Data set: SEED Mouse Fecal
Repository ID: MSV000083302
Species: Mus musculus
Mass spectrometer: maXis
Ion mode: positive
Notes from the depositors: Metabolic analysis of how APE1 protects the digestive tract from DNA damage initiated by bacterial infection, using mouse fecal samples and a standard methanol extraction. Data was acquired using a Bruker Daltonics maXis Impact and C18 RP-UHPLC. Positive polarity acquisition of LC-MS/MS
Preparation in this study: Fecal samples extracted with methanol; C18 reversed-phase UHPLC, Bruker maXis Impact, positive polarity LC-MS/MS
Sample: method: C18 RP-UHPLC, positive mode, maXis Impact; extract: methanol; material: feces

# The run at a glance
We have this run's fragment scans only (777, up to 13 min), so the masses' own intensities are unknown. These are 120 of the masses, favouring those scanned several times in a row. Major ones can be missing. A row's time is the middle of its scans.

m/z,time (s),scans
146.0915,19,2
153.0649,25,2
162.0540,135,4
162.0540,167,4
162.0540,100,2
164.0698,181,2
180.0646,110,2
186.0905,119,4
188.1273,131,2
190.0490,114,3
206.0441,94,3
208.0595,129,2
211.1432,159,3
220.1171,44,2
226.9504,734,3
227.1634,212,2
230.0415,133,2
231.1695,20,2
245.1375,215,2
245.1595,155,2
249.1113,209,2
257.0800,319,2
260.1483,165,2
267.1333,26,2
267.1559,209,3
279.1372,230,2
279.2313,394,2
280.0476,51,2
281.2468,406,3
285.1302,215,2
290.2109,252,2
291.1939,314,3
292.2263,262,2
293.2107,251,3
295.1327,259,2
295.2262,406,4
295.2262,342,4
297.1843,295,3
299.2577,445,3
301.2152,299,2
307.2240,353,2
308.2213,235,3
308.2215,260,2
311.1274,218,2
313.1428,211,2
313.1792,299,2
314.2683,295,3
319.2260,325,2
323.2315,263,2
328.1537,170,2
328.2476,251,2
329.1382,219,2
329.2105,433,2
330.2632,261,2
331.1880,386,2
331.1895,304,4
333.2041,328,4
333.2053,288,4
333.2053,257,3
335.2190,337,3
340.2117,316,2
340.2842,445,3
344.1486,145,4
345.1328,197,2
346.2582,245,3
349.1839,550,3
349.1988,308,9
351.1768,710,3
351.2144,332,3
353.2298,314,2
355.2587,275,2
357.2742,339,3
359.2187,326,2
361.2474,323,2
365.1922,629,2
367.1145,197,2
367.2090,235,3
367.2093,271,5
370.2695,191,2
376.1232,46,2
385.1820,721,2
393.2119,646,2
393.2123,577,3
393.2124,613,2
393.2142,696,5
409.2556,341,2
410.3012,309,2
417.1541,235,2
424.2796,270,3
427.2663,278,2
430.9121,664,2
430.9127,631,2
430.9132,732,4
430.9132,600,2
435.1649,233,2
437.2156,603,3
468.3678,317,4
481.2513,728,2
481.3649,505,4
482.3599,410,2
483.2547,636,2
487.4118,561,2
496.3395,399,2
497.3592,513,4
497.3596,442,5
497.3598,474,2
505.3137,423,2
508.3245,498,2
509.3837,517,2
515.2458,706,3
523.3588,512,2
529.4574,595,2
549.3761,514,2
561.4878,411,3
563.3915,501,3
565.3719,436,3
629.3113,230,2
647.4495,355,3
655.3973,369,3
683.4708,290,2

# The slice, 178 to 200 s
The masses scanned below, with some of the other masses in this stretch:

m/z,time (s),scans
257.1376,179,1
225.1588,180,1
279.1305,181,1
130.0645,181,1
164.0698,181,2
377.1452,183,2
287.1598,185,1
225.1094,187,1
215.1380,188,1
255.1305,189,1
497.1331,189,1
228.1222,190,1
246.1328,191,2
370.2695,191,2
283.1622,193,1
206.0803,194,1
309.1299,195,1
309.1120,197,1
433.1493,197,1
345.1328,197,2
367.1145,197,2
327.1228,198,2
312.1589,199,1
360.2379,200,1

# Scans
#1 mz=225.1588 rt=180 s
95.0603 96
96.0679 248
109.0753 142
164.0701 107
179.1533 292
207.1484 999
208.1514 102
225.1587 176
[M+H]+ of C12H20N2O2; best candidate, uncertain: 8-(1-methylimidazol-2-yl)octanoic acid, Cn1ccnc1CCCCCCCC(=O)O. Class: Fatty Acyls.
Ranked candidates for C12H20N2O2 [M+H]+:
50% 8-(1-methylimidazol-2-yl)octanoic acid, Cn1ccnc1CCCCCCCC(=O)O
50% other
Peak assignments:
95.0603 C5H7N2+
109.0753 C6H9N2+
179.1533 C11H19N2+ loss of CH2O2
207.1484 C12H19N2O+ loss of H2O
225.1587 precursor

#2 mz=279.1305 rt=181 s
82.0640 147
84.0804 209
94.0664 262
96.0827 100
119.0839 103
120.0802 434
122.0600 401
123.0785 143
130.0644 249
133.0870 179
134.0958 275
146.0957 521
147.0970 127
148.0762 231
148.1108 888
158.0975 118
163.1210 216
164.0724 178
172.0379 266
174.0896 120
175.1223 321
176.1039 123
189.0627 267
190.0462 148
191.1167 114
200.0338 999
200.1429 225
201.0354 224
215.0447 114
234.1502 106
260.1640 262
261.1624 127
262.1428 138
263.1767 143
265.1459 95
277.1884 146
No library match. No formula scored well. Small ions: 148.1108 C10H14N+, 134.0958 C9H12N+, 122.0600 C7H8NO+, 120.0802 C8H10N+, 84.0804 C5H10N+, 82.0640 C5H8N+.

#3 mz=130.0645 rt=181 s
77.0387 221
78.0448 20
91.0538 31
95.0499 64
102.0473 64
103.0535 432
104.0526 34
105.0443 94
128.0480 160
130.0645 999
Quinoline, C9H7N, [M+H]+, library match (level 2). SMILES c1ccc2ncccc2c1 The isomer Isoquinoline (c1ccc2cnccc2c1) fits about as well.
Peak assignments:
77.0387 C6H5+ loss of C3H3N
103.0535 C8H7+ loss of HCN
130.0645 precursor

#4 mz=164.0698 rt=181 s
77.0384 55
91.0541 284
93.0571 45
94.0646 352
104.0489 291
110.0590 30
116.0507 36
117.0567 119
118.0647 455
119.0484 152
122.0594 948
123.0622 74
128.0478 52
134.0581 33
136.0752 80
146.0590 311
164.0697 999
Composition C9H10NO2+; not identified further.
Peak assignments:
77.0384 C6H5+ loss of C3H5NO2
91.0541 C7H7+ loss of C2H3NO2
94.0646 C6H8N+ loss of C3H2O2
104.0489 C7H6N+ loss of C2H4O2
117.0567 C8H7N+•
118.0647 C8H8N+ loss of CH2O2
119.0484 C8H7O+ loss of CH3NO
122.0594 C7H8NO+ loss of C2H2O
128.0478 C9H6N+ loss of 2 H2O
136.0752 C8H10NO+ loss of CO
146.0590 C9H8NO+ loss of H2O
164.0697 precursor

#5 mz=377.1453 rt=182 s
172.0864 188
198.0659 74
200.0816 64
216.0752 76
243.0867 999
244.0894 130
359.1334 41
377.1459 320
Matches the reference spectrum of Riboflavin. Formula C17H20N4O6, ion [M+H]+, structure Cc1cc2nc3c(=O)[nH]c(=O)nc-3n(CC(O)C(O)C(O)CO)c2cc1C.
Peak assignments:
172.0864 C10H10N3+
198.0659 C11H8N3O+
200.0816 C11H10N3O+
243.0867 C12H11N4O2+
359.1334 C17H19N4O5+ loss of H2O
377.1459 precursor

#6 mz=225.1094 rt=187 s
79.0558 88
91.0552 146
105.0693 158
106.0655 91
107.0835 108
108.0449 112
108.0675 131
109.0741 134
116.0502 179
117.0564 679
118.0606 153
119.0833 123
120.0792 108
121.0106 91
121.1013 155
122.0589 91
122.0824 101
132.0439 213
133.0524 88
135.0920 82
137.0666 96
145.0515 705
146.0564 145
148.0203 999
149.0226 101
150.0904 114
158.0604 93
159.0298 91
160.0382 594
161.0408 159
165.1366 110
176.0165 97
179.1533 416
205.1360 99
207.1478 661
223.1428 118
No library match. No formula scored well. Small ions: 150.0904 C9H12NO+.

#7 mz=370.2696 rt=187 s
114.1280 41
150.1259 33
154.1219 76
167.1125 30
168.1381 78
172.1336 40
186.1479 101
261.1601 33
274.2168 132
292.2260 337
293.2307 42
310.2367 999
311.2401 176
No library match. Tentative formulas, best first: C19H36N3O4+, score 0.64. Top candidate: [M+H]+ of C19H35N3O4. Assuming C19H36N3O4+: peaks explained: 310.2367 C18H32NO3+, 292.2260 C18H30NO2+, 186.1479 C10H20NO2+, 168.1381 C10H18NO+, 154.1219 C9H16NO+, 114.1280 C7H16N+.

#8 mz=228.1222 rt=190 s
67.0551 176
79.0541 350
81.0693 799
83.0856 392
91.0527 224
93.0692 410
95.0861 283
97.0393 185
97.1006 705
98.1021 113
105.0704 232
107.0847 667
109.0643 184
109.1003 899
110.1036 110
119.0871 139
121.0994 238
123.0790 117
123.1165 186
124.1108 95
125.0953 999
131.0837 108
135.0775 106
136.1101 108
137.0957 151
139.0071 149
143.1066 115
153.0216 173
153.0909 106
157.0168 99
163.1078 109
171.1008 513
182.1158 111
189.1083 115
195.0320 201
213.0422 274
Composition C11H18NO4+; not identified further.
Peak assignments:
79.0541 C6H7+
81.0693 C6H9+
83.0856 C6H11+
93.0692 C7H9+
97.1006 C7H13+
107.0847 C8H11+
109.0643 C7H9O+
109.1003 C8H13+
123.0790 C8H11O+
123.1165 C9H15+
124.1108 C8H14N+
125.0953 C8H13O+
137.0957 C9H13O+ loss of C2H5NO3
143.1066 C8H15O2+ loss of C3H3NO2
153.0909 C9H13O2+ loss of C2H5NO2
171.1008 C9H15O3+ loss of C2H3NO
182.1158 C10H16NO2+ loss of CH2O2

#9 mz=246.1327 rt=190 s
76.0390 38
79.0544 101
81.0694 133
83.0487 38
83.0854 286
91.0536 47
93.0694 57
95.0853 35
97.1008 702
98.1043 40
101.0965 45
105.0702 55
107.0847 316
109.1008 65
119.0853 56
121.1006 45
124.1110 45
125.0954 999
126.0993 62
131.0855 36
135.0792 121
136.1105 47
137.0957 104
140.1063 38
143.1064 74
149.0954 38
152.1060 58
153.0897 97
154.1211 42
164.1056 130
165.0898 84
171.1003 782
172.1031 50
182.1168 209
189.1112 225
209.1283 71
C11H20NO5+; most likely C11H19NO5 as [M+H]+. No structure assigned. Class: Carboxylic acids and derivatives.
Ranked candidates for C11H19NO5 [M+H]+:
20% 9-(carboxymethylamino)-9-oxononanoic acid, O=C(O)CCCCCCCC(=O)NCC(=O)O (in silico)
80% other
Peak assignments:
79.0544 C6H7+
81.0694 C6H9+
83.0854 C6H11+
91.0536 C7H7+
93.0694 C7H9+
97.1008 C7H13+
101.0965 C6H13O+
105.0702 C8H9+
107.0847 C8H11+
109.1008 C8H13+
119.0853 C9H11+
121.1006 C9H13+
124.1110 C8H14N+
125.0954 C8H13O+
135.0792 C9H11O+
136.1105 C9H14N+
137.0957 C9H13O+
143.1064 C8H15O2+
152.1060 C9H14NO+ loss of C2H6O4
153.0897 C9H13O2+ loss of C2H7NO3
154.1211 C9H16NO+ loss of C2H4O4
164.1056 C10H14NO+
165.0898 C10H13O2+
171.1003 C9H15O3+ loss of C2H5NO2
182.1168 C10H16NO2+ loss of CH2O2 + H2O
189.1112 C9H17O4+ loss of C2H3NO

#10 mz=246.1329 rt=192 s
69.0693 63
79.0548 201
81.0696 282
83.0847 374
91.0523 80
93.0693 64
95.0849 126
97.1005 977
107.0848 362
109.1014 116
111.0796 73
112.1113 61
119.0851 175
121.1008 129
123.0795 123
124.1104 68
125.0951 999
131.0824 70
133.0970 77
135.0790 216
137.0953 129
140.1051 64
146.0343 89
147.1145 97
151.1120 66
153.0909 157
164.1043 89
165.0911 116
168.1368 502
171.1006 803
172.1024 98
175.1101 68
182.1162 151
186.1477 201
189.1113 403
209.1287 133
C11H20NO5+; most likely C11H19NO5 as [M+H]+. No structure assigned. Class: Carboxylic acids and derivatives.
Ranked candidates for C11H19NO5 [M+H]+:
20% 9-(carboxymethylamino)-9-oxononanoic acid, O=C(O)CCCCCCCC(=O)NCC(=O)O (in silico)
80% other
Peak assignments:
69.0693 C5H9+
81.0696 C6H9+
83.0847 C6H11+
93.0693 C7H9+
95.0849 C7H11+
97.1005 C7H13+
107.0848 C8H11+
109.1014 C8H13+
111.0796 C7H11O+
112.1113 C7H14N+
119.0851 C9H11+
121.1008 C9H13+
123.0795 C8H11O+
125.0951 C8H13O+
135.0790 C9H11O+
137.0953 C9H13O+
153.0909 C9H13O2+ loss of C2H7NO3
168.1368 C10H18NO+ loss of CH2O4
171.1006 C9H15O3+ loss of C2H5NO2
182.1162 C10H16NO2+ loss of CH2O2 + H2O
189.1113 C9H17O4+ loss of C2H3NO

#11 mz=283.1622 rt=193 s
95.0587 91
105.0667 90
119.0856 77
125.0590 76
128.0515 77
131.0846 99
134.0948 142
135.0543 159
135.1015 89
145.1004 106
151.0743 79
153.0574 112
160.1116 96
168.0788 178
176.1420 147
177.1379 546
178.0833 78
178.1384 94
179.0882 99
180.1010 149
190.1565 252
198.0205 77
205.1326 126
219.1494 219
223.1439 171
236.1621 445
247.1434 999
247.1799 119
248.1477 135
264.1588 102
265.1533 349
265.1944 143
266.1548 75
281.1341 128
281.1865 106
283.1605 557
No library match. No formula scored well. Small ions: 135.1015 C6H15O3+.

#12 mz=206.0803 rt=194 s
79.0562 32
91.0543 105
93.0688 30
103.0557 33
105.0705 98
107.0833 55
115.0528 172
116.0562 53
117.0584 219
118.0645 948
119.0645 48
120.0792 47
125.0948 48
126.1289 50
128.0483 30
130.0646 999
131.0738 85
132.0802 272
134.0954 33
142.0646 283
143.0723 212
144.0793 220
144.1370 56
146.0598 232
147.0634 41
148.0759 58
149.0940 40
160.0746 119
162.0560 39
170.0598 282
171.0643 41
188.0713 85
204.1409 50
Level 2: Indolelactic acid | C11H11NO3 | [M+H]+ | O=C(O)C(O)Cc1c[nH]c2ccccc12.
Peak assignments:
91.0543 C7H7+
115.0528 C9H7+ loss of C2H5NO3
118.0645 C8H8N+ loss of C3H4O3
130.0646 C9H8N+ indolylmethyl (quinolinium)
132.0802 C9H10N+ loss of C2H2O3
142.0646 C10H8N+ loss of CH2O2 + H2O
143.0723 C10H9N+•
144.0793 C10H10N+ loss of CH2O3
146.0598 C9H8NO+ loss of C2H4O2
160.0746 C10H10NO+ loss of CH2O2
170.0598 C11H8NO+ loss of 2 H2O

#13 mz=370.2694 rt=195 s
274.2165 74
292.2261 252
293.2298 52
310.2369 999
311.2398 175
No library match. Tentative formulas, best first: C19H36N3O4+, score 0.21.

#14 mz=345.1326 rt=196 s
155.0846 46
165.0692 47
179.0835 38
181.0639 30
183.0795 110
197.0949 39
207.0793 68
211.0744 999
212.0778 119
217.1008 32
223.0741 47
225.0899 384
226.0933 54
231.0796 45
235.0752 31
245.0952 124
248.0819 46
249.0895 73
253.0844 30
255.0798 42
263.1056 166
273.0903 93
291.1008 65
C19H21O6+; most likely C19H20O6 as [M+H]+. No structure assigned.
Ranked candidates for C19H20O6 [M+H]+:
14% carpinontriol B, O=C1CCc2ccc(O)c(c2)-c2cc(ccc2O)CC(O)C(O)C1O
11% Carpinontriol A, O=C1CC(O)C(O)Cc2ccc(O)c(c2)-c2cc(ccc2O)CC1O
5% O=C1CC(O)Cc2ccc(O)c(c2)-c2cc(ccc2O)CC(O)C1O
70% other
Peak assignments:
155.0846 C12H11+
165.0692 C13H9+
183.0795 C13H11O+
207.0793 C15H11O+
211.0744 C14H11O2+
223.0741 C15H11O2+
225.0899 C15H13O2+
231.0796 C17H11O+
245.0952 C18H13O+
249.0895 C17H13O2+
255.0798 C19H11O+
263.1056 C18H15O2+
273.0903 C19H13O2+
291.1008 C19H15O3+ loss of 3 H2O

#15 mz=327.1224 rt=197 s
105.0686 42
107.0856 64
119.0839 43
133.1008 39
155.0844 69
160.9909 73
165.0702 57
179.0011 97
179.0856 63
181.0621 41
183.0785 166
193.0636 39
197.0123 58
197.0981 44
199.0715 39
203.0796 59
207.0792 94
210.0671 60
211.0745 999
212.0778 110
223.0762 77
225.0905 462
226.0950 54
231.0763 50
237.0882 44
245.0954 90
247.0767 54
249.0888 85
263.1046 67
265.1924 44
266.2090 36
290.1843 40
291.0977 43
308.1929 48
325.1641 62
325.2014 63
Elutes with scan 14, and the two masses fit one molecule, C19H20O6, as [M+H]+ there and [M+H-H2O]+ here. That would make the ion C19H19O5+.
Ranked candidates for C19H18O5 [M+H]+:
11% O=C1CCc2ccc(O)c(c2)-c2cc(ccc2O)CCC(=O)C1O
89% other
Peak assignments:
105.0686 C8H9+
107.0856 C8H11+
119.0839 C9H11+
155.0844 C12H11+
183.0785 C13H11O+
207.0792 C15H11O+
211.0745 C14H11O2+
225.0905 C15H13O2+
245.0954 C18H13O+
249.0888 C17H13O2+ loss of C2H6O3
263.1046 C18H15O2+ loss of CH2O2 + H2O

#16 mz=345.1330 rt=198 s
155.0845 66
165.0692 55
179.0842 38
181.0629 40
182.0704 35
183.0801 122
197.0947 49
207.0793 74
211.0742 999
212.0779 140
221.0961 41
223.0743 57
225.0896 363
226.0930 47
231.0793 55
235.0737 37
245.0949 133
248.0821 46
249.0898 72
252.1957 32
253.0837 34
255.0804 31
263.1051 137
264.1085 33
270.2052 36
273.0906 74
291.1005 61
C19H21O6+; most likely C19H20O6 as [M+H]+. No structure assigned.
Ranked candidates for C19H20O6 [M+H]+:
14% carpinontriol B, O=C1CCc2ccc(O)c(c2)-c2cc(ccc2O)CC(O)C(O)C1O
11% Carpinontriol A, O=C1CC(O)C(O)Cc2ccc(O)c(c2)-c2cc(ccc2O)CC1O
5% O=C1CC(O)Cc2ccc(O)c(c2)-c2cc(ccc2O)CC(O)C1O
70% other
Peak assignments:
155.0845 C12H11+
165.0692 C13H9+
183.0801 C13H11O+
197.0947 C14H13O+
207.0793 C15H11O+
211.0742 C14H11O2+
223.0743 C15H11O2+
225.0896 C15H13O2+
231.0793 C17H11O+
245.0949 C18H13O+
249.0898 C17H13O2+
263.1051 C18H15O2+
273.0906 C19H13O2+
291.1005 C19H15O3+ loss of 3 H2O

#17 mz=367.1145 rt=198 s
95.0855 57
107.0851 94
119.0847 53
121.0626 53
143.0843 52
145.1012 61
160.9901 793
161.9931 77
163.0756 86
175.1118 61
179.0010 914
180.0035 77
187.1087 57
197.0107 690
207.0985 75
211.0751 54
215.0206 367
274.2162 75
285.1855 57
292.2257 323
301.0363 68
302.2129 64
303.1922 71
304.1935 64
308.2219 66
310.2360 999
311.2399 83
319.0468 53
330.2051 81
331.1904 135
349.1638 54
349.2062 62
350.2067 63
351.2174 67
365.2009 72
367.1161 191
Comes out with scan 14, and together they fit one molecule, C19H20O6, as [M+H]+ there and [M+Na]+ here. The ion is then C19H20NaO6+.

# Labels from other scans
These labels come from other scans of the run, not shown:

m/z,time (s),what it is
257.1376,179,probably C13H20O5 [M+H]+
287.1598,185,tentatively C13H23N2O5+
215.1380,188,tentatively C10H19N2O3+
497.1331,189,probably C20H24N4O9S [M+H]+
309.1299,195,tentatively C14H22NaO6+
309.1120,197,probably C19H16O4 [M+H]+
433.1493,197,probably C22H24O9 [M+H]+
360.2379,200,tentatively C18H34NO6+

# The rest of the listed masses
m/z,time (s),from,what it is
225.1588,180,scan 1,"tentatively 8-(1-methylimidazol-2-yl)octanoic acid, C12H20N2O2 [M+H]+"
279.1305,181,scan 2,not assigned
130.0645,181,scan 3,"putatively Quinoline or an isomer, C9H7N [M+H]+"
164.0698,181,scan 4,C9H10NO2+
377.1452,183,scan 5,"putatively Riboflavin, C17H20N4O6 [M+H]+"
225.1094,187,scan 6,not assigned
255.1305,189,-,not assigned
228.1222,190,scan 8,C11H18NO4+
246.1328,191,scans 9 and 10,probably C11H19NO5 [M+H]+
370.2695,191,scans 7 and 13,not assigned
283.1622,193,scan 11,not assigned
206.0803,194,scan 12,"putatively Indolelactic acid, C11H11NO3 [M+H]+"
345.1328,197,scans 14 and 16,probably C19H20O6 [M+H]+
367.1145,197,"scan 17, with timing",probably [M+Na]+ of the molecule that gives 345.1328 (C19H20O6)
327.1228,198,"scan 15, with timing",probably [M+H-H2O]+ of the molecule that gives 345.1328 (C19H20O6)
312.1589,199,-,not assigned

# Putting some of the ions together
- At 197 s, 3 masses probably come from one molecule, C19H20O6: 345.1328 [M+H]+, 367.1145 [M+Na]+ and 327.1228 [M+H-H2O]+.